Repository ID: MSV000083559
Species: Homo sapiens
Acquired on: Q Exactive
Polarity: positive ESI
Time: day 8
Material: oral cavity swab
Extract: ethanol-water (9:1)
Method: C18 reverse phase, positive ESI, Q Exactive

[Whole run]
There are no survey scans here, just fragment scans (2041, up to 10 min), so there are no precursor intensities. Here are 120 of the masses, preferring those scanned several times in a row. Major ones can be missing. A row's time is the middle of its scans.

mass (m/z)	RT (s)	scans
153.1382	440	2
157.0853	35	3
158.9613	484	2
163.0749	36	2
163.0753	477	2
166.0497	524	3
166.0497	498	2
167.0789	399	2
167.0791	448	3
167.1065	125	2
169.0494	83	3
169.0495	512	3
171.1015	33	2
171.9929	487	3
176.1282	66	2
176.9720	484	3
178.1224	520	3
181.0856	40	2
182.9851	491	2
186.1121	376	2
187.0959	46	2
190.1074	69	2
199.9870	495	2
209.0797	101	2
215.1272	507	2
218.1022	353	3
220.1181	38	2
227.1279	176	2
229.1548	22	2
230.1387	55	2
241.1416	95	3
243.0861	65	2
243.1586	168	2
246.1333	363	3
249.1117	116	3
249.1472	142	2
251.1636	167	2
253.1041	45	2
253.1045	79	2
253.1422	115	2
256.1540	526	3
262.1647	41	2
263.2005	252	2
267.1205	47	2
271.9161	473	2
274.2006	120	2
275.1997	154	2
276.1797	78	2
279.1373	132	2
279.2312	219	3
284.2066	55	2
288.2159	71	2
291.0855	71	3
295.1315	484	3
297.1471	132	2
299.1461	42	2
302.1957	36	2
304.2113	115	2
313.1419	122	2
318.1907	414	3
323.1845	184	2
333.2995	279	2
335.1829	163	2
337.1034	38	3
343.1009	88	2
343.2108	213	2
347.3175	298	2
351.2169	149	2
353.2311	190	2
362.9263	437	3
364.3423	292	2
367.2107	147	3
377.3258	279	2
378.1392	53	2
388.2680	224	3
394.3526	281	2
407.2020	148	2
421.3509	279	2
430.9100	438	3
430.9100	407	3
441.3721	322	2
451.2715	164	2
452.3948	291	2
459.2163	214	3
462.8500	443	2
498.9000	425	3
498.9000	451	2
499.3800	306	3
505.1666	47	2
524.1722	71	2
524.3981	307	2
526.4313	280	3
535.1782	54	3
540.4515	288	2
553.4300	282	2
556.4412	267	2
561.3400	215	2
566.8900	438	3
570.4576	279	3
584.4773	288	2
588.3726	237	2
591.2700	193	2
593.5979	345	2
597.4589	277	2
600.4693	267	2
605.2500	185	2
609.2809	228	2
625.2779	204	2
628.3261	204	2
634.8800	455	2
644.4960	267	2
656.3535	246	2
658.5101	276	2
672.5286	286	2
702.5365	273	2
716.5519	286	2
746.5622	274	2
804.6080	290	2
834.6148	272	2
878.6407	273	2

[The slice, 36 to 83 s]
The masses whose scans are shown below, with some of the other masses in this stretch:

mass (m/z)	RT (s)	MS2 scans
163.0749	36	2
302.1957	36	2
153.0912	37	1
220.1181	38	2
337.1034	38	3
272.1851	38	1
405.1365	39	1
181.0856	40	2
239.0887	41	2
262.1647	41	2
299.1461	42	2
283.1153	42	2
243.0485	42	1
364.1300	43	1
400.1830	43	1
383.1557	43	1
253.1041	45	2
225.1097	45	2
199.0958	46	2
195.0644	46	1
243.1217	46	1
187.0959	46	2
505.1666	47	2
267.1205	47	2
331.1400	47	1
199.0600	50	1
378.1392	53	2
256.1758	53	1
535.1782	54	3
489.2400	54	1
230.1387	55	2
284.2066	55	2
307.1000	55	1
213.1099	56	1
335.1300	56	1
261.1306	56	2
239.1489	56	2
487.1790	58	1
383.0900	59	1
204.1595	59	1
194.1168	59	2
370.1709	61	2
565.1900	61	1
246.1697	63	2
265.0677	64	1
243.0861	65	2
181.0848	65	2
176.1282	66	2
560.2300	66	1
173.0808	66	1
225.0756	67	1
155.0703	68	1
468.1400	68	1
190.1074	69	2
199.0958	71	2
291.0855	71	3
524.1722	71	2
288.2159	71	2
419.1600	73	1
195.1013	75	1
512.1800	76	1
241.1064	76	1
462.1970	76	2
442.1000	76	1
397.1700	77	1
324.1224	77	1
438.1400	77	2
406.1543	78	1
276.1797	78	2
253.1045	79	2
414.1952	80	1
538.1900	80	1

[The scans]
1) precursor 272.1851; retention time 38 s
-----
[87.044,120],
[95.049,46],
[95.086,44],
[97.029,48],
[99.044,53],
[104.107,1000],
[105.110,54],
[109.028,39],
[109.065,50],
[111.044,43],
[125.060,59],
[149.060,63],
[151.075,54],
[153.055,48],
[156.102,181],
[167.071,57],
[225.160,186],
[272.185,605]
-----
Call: Tentative composition C14H26NO4+. This spectrum alone may not be enough to confirm it. (p = 0.65).
Assigned peaks: 272.185 C14H26NO4+ (precursor) | 156.102 C8H14NO2+ (C6H12O2 lost) | 149.060 C9H9O2+ | 125.060 C7H9O2+ (C7H17NO2 lost) | 111.044 C6H7O2+ (C8H19NO2 lost) | 109.065 C7H9O+ (C7H17NO3 lost) | 104.107 C5H14NO+ (C9H12O3 lost) | 99.044 C5H7O2+ (C9H19NO2 lost) | 97.029 C5H5O2+ (C9H21NO2 lost) | 95.086 C7H11+ (C7H15NO4 lost) | 95.049 C6H7O+ (C8H19NO3 lost) | 87.044 C4H7O2+ (C10H19NO2 lost)

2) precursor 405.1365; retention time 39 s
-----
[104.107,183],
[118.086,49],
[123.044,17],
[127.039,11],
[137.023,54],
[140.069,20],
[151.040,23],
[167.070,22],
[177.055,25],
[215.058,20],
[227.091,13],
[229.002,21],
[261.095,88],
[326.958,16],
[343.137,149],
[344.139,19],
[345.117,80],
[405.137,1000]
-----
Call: Ion C15H26NaO11+, likely [M+Na]+ of C15H26O11; structure open. Another ion of the same compound would help confirm this. (p = 0.90).
Assigned peaks: 405.137 C15H26NaO11+ (precursor) | 343.137 C14H24NaO8+ (CH2O3 lost) | 227.091 C11H15O5+ | 177.055 C10H9O3+ | 167.070 C9H11O3+ | 151.040 C8H7O3+ | 137.023 C7H5O3+ | 127.039 C6H7O3+ | 123.044 C7H7O2+

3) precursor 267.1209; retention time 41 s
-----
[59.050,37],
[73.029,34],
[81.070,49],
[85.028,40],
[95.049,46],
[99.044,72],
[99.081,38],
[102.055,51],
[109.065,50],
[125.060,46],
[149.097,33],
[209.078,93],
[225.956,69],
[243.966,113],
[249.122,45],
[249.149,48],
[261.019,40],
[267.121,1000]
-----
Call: Tentative composition C12H20NaO5+. This scan alone may not settle the call. (p = 0.70).
Assigned peaks: 267.121 C12H20NaO5+ (precursor) | 209.078 C9H14NaO4+ (C3H6O lost) | 149.097 C10H13O+ | 125.060 C7H9O2+ (C5H11NaO3 lost) | 109.065 C7H9O+ (C5H11NaO4 lost) | 99.081 C6H11O+ (C6H9NaO4 lost) | 99.044 C5H7O2+ (C7H13NaO3 lost) | 95.049 C6H7O+ (C6H13NaO4 lost) | 85.028 C4H5O2+ (C8H15NaO3 lost) | 81.070 C6H9+ (C6H11NaO5 lost) | 73.029 C3H5O2+ (C9H15NaO3 lost) | 59.050 C3H7O+

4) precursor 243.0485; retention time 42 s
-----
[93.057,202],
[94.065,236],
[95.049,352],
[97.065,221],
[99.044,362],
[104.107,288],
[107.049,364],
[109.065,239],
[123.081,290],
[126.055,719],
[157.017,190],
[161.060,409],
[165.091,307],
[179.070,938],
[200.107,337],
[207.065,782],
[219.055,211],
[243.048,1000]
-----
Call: Unknown.

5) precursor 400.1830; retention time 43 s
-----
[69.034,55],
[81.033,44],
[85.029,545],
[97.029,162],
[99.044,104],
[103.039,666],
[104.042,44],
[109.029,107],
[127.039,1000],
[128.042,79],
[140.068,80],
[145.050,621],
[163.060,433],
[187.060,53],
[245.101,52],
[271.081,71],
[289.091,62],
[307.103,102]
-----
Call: Comes out with scan 2, and the two masses fit one molecule, C15H26O11, as [M+Na]+ there and [M+NH4]+ here. That would make the ion C15H30NO11+.
Structure candidates for C15H26O11 [M+NH4]+, most likely first: C=CCOC1OC(CO)C(OC2OC(CO)C(O)C(O)C2O)C(O)C1O (6%) | CC(CO)OC1OC(COC(=O)CC(C)(O)CC(=O)O)C(O)C(O)C1O (in silico) (5%) | C=CCOC1OC(COC2OC(CO)C(O)C(O)C2O)C(O)C(O)C1O (5%) | something else (84%)
Assigned peaks: 307.103 C12H19O9+ | 289.091 C12H17O8+ | 271.081 C12H15O7+ | 187.060 C8H11O5+ | 163.060 C6H11O5+ | 145.050 C6H9O4+ | 127.039 C6H7O3+ | 109.029 C6H5O2+ | 103.039 C4H7O3+ | 99.044 C5H7O2+ | 97.029 C5H5O2+ | 85.029 C4H5O2+ | 81.033 C5H5O+ | 69.034 C4H5O+

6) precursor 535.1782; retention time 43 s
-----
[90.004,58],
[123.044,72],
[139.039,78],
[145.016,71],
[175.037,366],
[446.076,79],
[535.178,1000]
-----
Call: Tentatively O=[N+]([O-])c1cn2c(n1)OC(COc1ccc(N3CCC(OCc4ccc(OC(F)(F)F)cc4)CC3)cc1)C2 (C25H25F3N4O6, [M+H]+). This scan alone may not settle the call. (p = 0.53).
Structure candidates for C25H25F3N4O6 [M+H]+, most likely first: O=[N+]([O-])c1cn2c(n1)OC(COc1ccc(N3CCC(OCc4ccc(OC(F)(F)F)cc4)CC3)cc1)C2 (53%) | something else (47%)
Assigned peaks: 535.178 C25H26F3N4O6+ (precursor) | 123.044 C7H7O2+

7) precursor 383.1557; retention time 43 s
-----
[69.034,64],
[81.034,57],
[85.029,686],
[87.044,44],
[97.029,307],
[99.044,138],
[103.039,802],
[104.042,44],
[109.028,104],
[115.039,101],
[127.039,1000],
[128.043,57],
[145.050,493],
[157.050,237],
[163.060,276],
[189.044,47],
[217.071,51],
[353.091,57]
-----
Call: Elutes with scan 2, and the two masses fit one molecule, C15H26O11, as [M+Na]+ there and [M+H]+ here. The ion is then C15H27O11+.
Assigned peaks: 217.071 C9H13O6+ (C6H14O5 lost) | 163.060 C6H11O5+ | 157.050 C7H9O4+ | 145.050 C6H9O4+ | 127.039 C6H7O3+ | 115.039 C5H7O3+ | 109.028 C6H5O2+ | 103.039 C4H7O3+ | 99.044 C5H7O2+ | 97.029 C5H5O2+ | 87.044 C4H7O2+ | 85.029 C4H5O2+ | 81.034 C5H5O+ | 69.034 C4H5O+

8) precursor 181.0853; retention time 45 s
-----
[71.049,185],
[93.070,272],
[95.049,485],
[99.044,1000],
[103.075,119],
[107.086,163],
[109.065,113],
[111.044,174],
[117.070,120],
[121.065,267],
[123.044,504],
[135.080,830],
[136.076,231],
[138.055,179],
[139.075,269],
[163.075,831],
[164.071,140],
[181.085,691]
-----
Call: Ion formula C10H13O3+; adduct and structure open. This scan alone may not settle the call. (p = 0.97).
Assigned peaks: 181.085 C10H13O3+ (precursor) | 163.075 C10H11O2+ (H2O lost) | 139.075 C8H11O2+ (C2H2O lost) | 135.080 C9H11O+ (CH2O2 lost) | 123.044 C7H7O2+ (C3H6O lost) | 121.065 C8H9O+ (C2H4O2 lost) | 117.070 C9H9+ (CH2O2 + H2O lost) | 111.044 C6H7O2+ (C4H6O lost) | 109.065 C7H9O+ (C3H4O2 lost) | 107.086 C8H11+ (C2H2O3 lost) | 99.044 C5H7O2+ (C5H6O lost) | 95.049 C6H7O+ (C4H6O2 lost) | 93.070 C7H9+ (C3H4O3 lost) | 71.049 C4H7O+ (C6H6O2 lost)

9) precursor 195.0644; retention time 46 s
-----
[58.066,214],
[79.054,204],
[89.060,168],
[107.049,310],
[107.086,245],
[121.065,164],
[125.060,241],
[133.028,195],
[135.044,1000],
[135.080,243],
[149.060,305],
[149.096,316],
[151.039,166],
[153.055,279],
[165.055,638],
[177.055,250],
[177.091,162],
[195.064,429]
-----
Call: Ion C10H11O4+, likely [M+H]+ of C10H10O4; structure open. (p = 0.79).
Assigned peaks: 195.064 C10H11O4+ (precursor) | 177.055 C10H9O3+ (H2O lost) | 165.055 C9H9O3+ (CH2O lost) | 153.055 C8H9O3+ (C2H2O lost) | 151.039 C8H7O3+ (C2H4O lost) | 149.060 C9H9O2+ (CH2O2 lost) | 135.044 C8H7O2+ (C2H4O2 lost) | 133.028 C8H5O2+ (C2H6O2 lost) | 125.060 C7H9O2+ (C3H2O2 lost) | 121.065 C8H9O+ (C2H2O3 lost) | 107.086 C8H11+ (C2O4 lost) | 107.049 C7H7O+ (C3H4O3 lost) | 79.054 C6H7+ (C4H4O4 lost)

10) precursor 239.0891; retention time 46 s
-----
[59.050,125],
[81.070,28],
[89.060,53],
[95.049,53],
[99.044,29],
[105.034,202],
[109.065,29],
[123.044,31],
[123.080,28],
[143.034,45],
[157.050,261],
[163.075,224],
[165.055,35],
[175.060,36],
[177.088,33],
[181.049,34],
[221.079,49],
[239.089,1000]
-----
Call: Tentative composition C10H16NaO5+. This scan alone may not settle the call. (p = 0.80).
Assigned peaks: 239.089 C10H16NaO5+ (precursor) | 221.079 C10H14NaO4+ (H2O lost) | 177.088 C9H14NaO2+ (CH2O3 lost) | 175.060 C7H11O5+ (C3H5Na lost) | 165.055 C9H9O3+ | 163.075 C10H11O2+ | 157.050 C7H9O4+ (C3H7NaO lost) | 143.034 C6H7O4+ (C4H9NaO lost) | 123.044 C7H7O2+ | 109.065 C7H9O+ (C3H7NaO4 lost) | 105.034 C7H5O+ | 99.044 C5H7O2+ (C5H9NaO3 lost) | 95.049 C6H7O+ (C4H9NaO4 lost) | 89.060 C4H9O2+ (C6H7NaO3 lost) | 81.070 C6H9+ (C4H7NaO5 lost) | 59.050 C3H7O+ (C7H9NaO4 lost)

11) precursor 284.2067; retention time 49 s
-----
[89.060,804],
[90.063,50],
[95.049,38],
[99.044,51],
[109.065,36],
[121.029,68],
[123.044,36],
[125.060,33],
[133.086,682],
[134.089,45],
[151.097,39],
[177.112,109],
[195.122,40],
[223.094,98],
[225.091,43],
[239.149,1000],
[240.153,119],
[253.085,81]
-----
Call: Tentatively 3,6,9,12,15-Pentaoxaheptadecan-1-ol, CCOCCOCCOCCOCCOCCO (C12H26O6, [M+NH4]+). (p = 0.53).
Structure candidates for C12H26O6 [M+NH4]+, most likely first: 3,6,9,12,15-Pentaoxaheptadecan-1-ol, CCOCCOCCOCCOCCOCCO (53%) | something else (47%)
Assigned peaks: 239.149 C10H23O6+ (C2H7N lost) | 133.086 C6H13O3+ | 99.044 C5H7O2+ | 89.060 C4H9O2+

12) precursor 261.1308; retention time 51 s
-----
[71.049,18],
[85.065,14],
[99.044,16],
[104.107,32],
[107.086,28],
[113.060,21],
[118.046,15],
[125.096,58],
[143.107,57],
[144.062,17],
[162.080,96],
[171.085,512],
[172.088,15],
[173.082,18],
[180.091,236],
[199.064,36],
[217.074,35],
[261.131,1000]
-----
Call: Low-mass fragments fit 107.086 C8H11+, 104.107 C5H14NO+.

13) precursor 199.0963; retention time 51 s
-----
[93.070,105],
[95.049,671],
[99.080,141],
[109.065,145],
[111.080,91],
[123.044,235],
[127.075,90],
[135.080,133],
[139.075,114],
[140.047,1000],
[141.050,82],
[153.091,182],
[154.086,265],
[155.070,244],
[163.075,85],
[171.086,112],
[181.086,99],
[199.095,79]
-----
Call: Ion C10H15O4+, likely [M+H]+ of C10H14O4; structure open. This scan alone may not settle the call. (p = 0.88).
Assigned peaks: 199.095 C10H15O4+ (precursor) | 181.086 C10H13O3+ (H2O lost) | 163.075 C10H11O2+ (2 H2O lost) | 155.070 C8H11O3+ (C2H4O lost) | 153.091 C9H13O2+ (CH2O2 lost) | 139.075 C8H11O2+ (C2H4O2 lost) | 135.080 C9H11O+ (CH2O2 + H2O lost) | 127.075 C7H11O2+ (C3H4O2 lost) | 123.044 C7H7O2+ (C3H8O2 lost) | 111.080 C7H11O+ (C3H4O3 lost) | 109.065 C7H9O+ (C3H6O3 lost) | 99.080 C6H11O+ (C4H4O3 lost) | 95.049 C6H7O+ (C4H8O3 lost) | 93.070 C7H9+ (C3H6O4 lost)

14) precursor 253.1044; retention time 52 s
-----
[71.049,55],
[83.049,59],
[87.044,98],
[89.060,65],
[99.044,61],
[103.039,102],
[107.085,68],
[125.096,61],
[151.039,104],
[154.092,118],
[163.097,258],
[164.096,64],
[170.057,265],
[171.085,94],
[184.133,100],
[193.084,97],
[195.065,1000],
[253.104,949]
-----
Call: Tentative composition C11H18NaO5+.

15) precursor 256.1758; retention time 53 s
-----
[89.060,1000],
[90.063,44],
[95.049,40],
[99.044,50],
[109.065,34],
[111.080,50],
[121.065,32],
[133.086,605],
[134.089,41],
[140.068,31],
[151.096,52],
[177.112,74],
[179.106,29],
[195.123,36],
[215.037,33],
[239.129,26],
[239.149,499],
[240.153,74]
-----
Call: Likely pentaethylene glycol, OCCOCCOCCOCCOCCO (C10H22O6, [M+NH4]+). (p = 0.88). Class: Organooxygen compounds.
Structure candidates for C10H22O6 [M+NH4]+, most likely first: pentaethylene glycol, OCCOCCOCCOCCOCCO (88%) | something else (12%)
Assigned peaks: 239.149 C10H23O6+ (NH3 lost) | 177.112 C8H17O4+ | 151.096 C6H15O4+ (C4H11NO2 lost) | 133.086 C6H13O3+ | 111.080 C7H11O+ | 99.044 C5H7O2+ | 89.060 C4H9O2+

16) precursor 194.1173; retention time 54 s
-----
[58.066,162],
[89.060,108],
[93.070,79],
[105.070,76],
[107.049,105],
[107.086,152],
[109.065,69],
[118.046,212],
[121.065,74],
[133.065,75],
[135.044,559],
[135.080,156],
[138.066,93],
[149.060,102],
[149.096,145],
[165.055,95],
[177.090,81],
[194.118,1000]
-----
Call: Ion C11H16NO2+, likely [M+H]+ of C11H15NO2; structure open. (p = 0.72).
Assigned peaks: 194.118 C11H16NO2+ (precursor) | 177.090 C11H13O2+ (NH3 lost) | 149.096 C10H13O+ (CH3NO lost) | 149.060 C9H9O2+ (C2H7N lost) | 135.080 C9H11O+ (C2H5NO lost) | 135.044 C8H7O2+ (C3H9N lost) | 133.065 C9H9O+ (C2H7NO lost) | 121.065 C8H9O+ (C3H7NO lost) | 109.065 C7H9O+ (C4H7NO lost) | 107.086 C8H11+ (C3H5NO2 lost) | 107.049 C7H7O+ (C4H9NO lost) | 105.070 C8H9+ (C3H7NO2 lost) | 93.070 C7H9+ (C4H7NO2 lost) | 58.066 C3H8N+ (C8H8O2 lost)

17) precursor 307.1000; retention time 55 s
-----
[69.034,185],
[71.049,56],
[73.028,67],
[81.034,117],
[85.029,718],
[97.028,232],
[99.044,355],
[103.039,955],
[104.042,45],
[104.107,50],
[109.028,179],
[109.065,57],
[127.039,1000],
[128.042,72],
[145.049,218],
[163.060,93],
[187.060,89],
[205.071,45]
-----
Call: Ion formula C12H19O9+; adduct and structure open. (p = 1.00).
Assigned peaks: 205.071 C8H13O6+ (C4H6O3 lost) | 187.060 C8H11O5+ (C4H8O4 lost) | 163.060 C6H11O5+ (C6H8O4 lost) | 145.049 C6H9O4+ (C6H10O5 lost) | 127.039 C6H7O3+ (C6H12O6 lost) | 109.065 C7H9O+ (C5H10O8 lost) | 109.028 C6H5O2+ (C6H14O7 lost) | 103.039 C4H7O3+ | 99.044 C5H7O2+ | 97.028 C5H5O2+ | 85.029 C4H5O2+ | 81.034 C5H5O+ | 73.028 C3H5O2+ | 71.049 C4H7O+ | 69.034 C4H5O+

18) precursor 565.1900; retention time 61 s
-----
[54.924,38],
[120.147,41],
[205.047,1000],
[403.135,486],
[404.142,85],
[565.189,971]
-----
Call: Ion C25H34NaO13+, likely [M+Na]+ of C25H34O13; structure open. (p = 0.99).
Assigned peaks: 565.189 C25H34NaO13+ (precursor) | 403.135 C19H24NaO8+ (C6H10O5 lost) | 205.047 C9H10NaO4+

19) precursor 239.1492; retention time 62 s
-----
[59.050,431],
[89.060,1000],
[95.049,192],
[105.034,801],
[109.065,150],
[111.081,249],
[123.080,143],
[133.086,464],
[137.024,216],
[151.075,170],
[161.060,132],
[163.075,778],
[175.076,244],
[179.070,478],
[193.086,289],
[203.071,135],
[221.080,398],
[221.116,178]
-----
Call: Appears at about the same time as scan 15, and the two masses fit one molecule, C10H22O6, as [M+NH4]+ there and [M+H]+ here. Likely pentaethylene glycol, OCCOCCOCCOCCOCCO or a close isomer (C10H22O6, [M+H]+). (p = 0.76).
Structure candidates for C10H22O6 [M+H]+, most likely first: pentaethylene glycol, OCCOCCOCCOCCOCCO (46%) | something else (54%)
Assigned peaks: 151.075 C9H11O2+ | 133.086 C6H13O3+ (C4H10O3 lost) | 111.081 C7H11O+ | 109.065 C7H9O+ | 105.034 C7H5O+ | 95.049 C6H7O+ | 89.060 C4H9O2+ (C6H14O4 lost) | 59.050 C3H7O+ (C7H16O5 lost)

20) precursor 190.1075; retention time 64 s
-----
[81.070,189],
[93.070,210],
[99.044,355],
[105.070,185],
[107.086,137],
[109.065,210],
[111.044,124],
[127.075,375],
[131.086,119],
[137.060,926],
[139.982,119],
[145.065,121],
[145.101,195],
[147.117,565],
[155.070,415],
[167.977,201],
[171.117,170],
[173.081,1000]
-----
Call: Ion C8H16NO4+, likely [M+NH4]+ of C8H12O4; structure open. This scan alone may not settle the call. (p = 0.90).
Assigned peaks: 173.081 C8H13O4+ (NH3 lost) | 155.070 C8H11O3+ (H2O + NH3 lost) | 137.060 C8H9O2+ (2 H2O + NH3 lost) | 127.075 C7H11O2+ (CH5NO2 lost) | 111.044 C6H7O2+ | 109.065 C7H9O+ | 99.044 C5H7O2+ (C3H9NO2 lost) | 93.070 C7H9+ | 81.070 C6H9+ (C2H7NO4 lost)

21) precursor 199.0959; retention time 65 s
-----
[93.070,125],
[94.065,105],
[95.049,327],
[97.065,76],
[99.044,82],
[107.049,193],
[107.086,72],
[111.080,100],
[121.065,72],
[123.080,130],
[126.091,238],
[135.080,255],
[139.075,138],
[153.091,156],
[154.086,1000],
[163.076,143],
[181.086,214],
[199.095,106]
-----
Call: Ion C10H15O4+, likely [M+H]+ of C10H14O4; structure open. This scan alone may not settle the call. (p = 0.89).
Assigned peaks: 199.095 C10H15O4+ (precursor) | 181.086 C10H13O3+ (H2O lost) | 163.076 C10H11O2+ (2 H2O lost) | 153.091 C9H13O2+ (CH2O2 lost) | 139.075 C8H11O2+ (C2H4O2 lost) | 135.080 C9H11O+ (CH2O2 + H2O lost) | 121.065 C8H9O+ (C2H6O3 lost) | 111.080 C7H11O+ (C3H4O3 lost) | 107.086 C8H11+ (C2H4O4 lost) | 107.049 C7H7O+ (C3H8O3 lost) | 99.044 C5H7O2+ (C5H8O2 lost) | 97.065 C6H9O+ (C4H6O3 lost) | 95.049 C6H7O+ (C4H8O3 lost) | 93.070 C7H9+ (C3H6O4 lost)

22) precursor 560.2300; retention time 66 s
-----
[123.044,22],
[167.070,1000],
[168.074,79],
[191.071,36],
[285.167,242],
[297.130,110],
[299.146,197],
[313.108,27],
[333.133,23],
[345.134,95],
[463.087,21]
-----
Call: Tentative composition C25H38NO13+. Another ion of the same compound would help confirm this. (p = 0.76).
Assigned peaks: 167.070 C9H11O3+

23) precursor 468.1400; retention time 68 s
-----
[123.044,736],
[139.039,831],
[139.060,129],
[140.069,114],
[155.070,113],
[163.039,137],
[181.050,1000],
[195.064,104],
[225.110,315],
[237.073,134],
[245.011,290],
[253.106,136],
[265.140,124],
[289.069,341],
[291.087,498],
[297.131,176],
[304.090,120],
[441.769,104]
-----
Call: Tentative formulas, best first: C23H22N3O8+, score 0.10.

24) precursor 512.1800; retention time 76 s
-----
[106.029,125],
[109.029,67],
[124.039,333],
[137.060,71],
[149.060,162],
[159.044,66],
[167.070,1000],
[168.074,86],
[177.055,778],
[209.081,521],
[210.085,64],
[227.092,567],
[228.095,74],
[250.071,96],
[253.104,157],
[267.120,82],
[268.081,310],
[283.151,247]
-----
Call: Ion C23H30NO12+, likely [M+H]+ of C23H29NO12; structure open. (p = 0.96).
Assigned peaks: 268.081 C12H14NO6+ | 250.071 C12H12NO5+ | 227.092 C11H15O5+ | 209.081 C11H13O4+ | 177.055 C10H9O3+ | 167.070 C9H11O3+ | 159.044 C10H7O2+ | 149.060 C9H9O2+ | 137.060 C8H9O2+ | 124.039 C6H6NO2+ | 109.029 C6H5O2+ | 106.029 C6H4NO+

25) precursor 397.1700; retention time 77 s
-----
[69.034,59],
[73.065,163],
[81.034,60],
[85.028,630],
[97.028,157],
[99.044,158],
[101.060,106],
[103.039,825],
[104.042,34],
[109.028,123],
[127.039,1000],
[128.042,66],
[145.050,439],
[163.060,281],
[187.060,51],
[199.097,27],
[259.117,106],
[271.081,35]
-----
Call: Ion C16H29O11+, likely [M+H]+ of C16H28O11; structure open. (p = 0.97).
Assigned peaks: 259.117 C12H19O6+ (C4H10O5 lost) | 187.060 C8H11O5+ | 163.060 C6H11O5+ | 145.050 C6H9O4+ | 127.039 C6H7O3+ | 109.028 C6H5O2+ | 103.039 C4H7O3+ | 101.060 C5H9O2+ | 99.044 C5H7O2+ | 97.028 C5H5O2+ | 85.028 C4H5O2+ | 81.034 C5H5O+ | 73.065 C4H9O+ | 69.034 C4H5O+

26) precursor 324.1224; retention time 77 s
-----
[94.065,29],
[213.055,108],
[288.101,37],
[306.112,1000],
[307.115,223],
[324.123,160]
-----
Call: Tentative composition C19H18NO4+. (p = 0.78).
Assigned peaks: 324.123 C19H18NO4+ (precursor) | 306.112 C19H16NO3+ (H2O lost) | 213.055 C13H9O3+ (C6H9NO lost)

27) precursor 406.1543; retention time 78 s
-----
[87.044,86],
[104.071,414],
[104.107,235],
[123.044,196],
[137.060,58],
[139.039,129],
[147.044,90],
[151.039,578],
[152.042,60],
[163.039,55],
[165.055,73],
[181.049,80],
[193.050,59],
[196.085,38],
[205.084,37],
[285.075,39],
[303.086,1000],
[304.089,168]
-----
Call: Low-mass fragments fit 104.107 C5H14NO+, 104.071 C4H10NO2+, 87.044 C4H7O2+. Commonly read as 104.107 (choline), though other structures fit.

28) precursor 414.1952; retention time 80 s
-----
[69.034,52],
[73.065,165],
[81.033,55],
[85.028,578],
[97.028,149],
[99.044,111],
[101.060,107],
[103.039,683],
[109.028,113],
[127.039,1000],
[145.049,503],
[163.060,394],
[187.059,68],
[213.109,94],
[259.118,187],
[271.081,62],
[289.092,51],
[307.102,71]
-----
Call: Comes out with scan 25, and the two masses fit one molecule, C16H28O11, as [M+H]+ there and [M+NH4]+ here. That would make the ion C16H32NO11+.
Assigned peaks: 187.059 C8H11O5+ | 163.060 C6H11O5+ | 145.049 C6H9O4+ | 127.039 C6H7O3+ | 109.028 C6H5O2+ | 103.039 C4H7O3+ | 101.060 C5H9O2+ | 99.044 C5H7O2+ | 97.028 C5H5O2+ | 85.028 C4H5O2+ | 81.033 C5H5O+ | 73.065 C4H9O+ | 69.034 C4H5O+

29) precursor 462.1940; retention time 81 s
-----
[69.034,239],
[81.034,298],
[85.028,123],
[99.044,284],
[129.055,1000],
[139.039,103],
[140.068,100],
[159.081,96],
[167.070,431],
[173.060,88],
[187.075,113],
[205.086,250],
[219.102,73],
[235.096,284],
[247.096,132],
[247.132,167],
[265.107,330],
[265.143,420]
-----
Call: Tentative composition C20H32NO11+. This scan alone may not settle the call. (p = 0.66).
Assigned peaks: 265.143 C15H21O4+ (C5H11NO7 lost) | 265.107 C14H17O5+ (C6H15NO6 lost) | 247.132 C15H19O3+ | 247.096 C14H15O4+ | 235.096 C13H15O4+ | 219.102 C13H15O3+ | 205.086 C12H13O3+ | 187.075 C12H11O2+ | 173.060 C11H9O2+ | 167.070 C9H11O3+ | 159.081 C11H11O+ | 139.039 C7H7O3+ | 129.055 C6H9O3+ | 99.044 C5H7O2+ | 85.028 C4H5O2+ | 81.034 C5H5O+ | 69.034 C4H5O+

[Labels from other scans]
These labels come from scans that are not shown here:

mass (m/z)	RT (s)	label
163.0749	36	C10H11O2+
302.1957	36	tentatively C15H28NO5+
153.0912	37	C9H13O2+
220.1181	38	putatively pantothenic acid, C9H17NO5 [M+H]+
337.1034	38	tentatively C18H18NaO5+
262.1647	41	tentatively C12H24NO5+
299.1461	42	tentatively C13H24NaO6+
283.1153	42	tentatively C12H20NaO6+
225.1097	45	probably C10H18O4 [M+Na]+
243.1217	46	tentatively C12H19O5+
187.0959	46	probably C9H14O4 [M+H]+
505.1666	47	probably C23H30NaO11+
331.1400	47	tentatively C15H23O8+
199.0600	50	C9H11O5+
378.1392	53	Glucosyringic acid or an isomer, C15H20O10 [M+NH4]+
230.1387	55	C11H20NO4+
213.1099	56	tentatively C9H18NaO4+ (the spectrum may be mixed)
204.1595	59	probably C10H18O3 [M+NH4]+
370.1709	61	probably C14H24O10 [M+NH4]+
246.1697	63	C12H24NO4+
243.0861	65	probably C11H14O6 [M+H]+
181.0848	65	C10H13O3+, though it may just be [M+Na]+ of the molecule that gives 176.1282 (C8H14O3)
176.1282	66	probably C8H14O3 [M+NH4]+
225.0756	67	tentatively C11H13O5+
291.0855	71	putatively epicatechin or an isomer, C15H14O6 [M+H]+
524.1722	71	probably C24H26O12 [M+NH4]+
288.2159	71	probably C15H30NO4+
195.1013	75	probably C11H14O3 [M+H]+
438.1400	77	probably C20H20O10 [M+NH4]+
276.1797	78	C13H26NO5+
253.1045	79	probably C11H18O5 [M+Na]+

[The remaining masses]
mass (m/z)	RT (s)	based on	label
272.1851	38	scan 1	tentatively C14H26NO4+
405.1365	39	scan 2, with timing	probably [M+Na]+ of the molecule that gives 383.1557 (C15H26O11)
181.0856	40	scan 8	probably C10H13O3+
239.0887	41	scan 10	tentatively C10H16NaO5+
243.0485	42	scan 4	unknown
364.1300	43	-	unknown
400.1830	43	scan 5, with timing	probably [M+NH4]+ of the molecule that gives 383.1557 (C15H26O11)
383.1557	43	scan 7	probably C15H26O11 [M+H]+
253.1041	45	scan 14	tentatively C11H18NaO5+
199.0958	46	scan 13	probably C10H14O4 [M+H]+
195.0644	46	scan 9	probably C10H10O4 [M+H]+
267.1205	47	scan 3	tentatively C12H20NaO5+
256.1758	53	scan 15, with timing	probably [M+NH4]+ of the molecule that gives 239.1489 (likely pentaethylene glycol or an isomer), usually a lab contaminant
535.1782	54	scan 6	tentatively O=[N+]([O-])c1cn2c(n1)OC(COc1ccc(N3CCC(OCc4ccc(OC(F)(F)F)cc4)CC3)cc1)C2, C25H25F3N4O6 [M+H]+
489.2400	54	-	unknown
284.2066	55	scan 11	tentatively 3,6,9,12,15-Pentaoxaheptadecan-1-ol, C12H26O6 [M+NH4]+, usually a lab contaminant
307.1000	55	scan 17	C12H19O9+
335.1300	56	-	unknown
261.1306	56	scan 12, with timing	probably [M+Na]+ of the molecule that gives 239.1489 (likely pentaethylene glycol or an isomer), usually a lab contaminant
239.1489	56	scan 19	likely pentaethylene glycol or an isomer, C10H22O6 [M+H]+, usually a lab contaminant
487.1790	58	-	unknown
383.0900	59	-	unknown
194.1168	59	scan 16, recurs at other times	probably C11H15NO2 [M+H]+ (perhaps background, or a peak's tail)
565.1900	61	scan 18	probably C25H34O13 [M+Na]+
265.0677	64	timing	probably [M+Na]+ of the molecule that gives 243.0861 (C11H14O6)
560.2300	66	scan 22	tentatively C25H38NO13+
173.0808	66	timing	probably [M+H]+ of the molecule that gives 190.1074 (C8H12O4)
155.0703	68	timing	probably [M+H-H2O]+ of the molecule that gives 190.1074 (C8H12O4)
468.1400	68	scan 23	unknown
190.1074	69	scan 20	probably C8H12O4 [M+NH4]+
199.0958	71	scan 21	probably C10H14O4 [M+H]+
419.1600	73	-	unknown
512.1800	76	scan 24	probably C23H29NO12 [M+H]+
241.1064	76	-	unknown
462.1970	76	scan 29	tentatively C20H32NO11+
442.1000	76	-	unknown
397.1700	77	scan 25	probably C16H28O11 [M+H]+
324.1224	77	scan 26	tentatively C19H18NO4+
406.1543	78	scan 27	unknown
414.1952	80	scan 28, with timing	probably [M+NH4]+ of the molecule that gives 397.1700 (C16H28O11)
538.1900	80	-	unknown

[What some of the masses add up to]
- At 43 s, 3 masses probably come from one molecule, C15H26O11: 383.1557 [M+H]+, 405.1365 [M+Na]+ and 400.1830 [M+NH4]+.
- At 56 s, 3 masses probably come from one molecule, likely pentaethylene glycol or an isomer (C10H22O6), usually a lab contaminant: 239.1489 [M+H]+, 261.1306 [M+Na]+ and 256.1758 [M+NH4]+.
- At 65 s, 2 masses probably come from one molecule, C11H14O6: 243.0861 [M+H]+ and 265.0677 [M+Na]+.
- At 69 s, 3 masses probably come from one molecule, C8H12O4: 190.1074 [M+NH4]+, 173.0808 [M+H]+ and 155.0703 [M+H-H2O]+.
- At 77 s, 2 masses probably come from one molecule, C16H28O11: 397.1700 [M+H]+ and 414.1952 [M+NH4]+.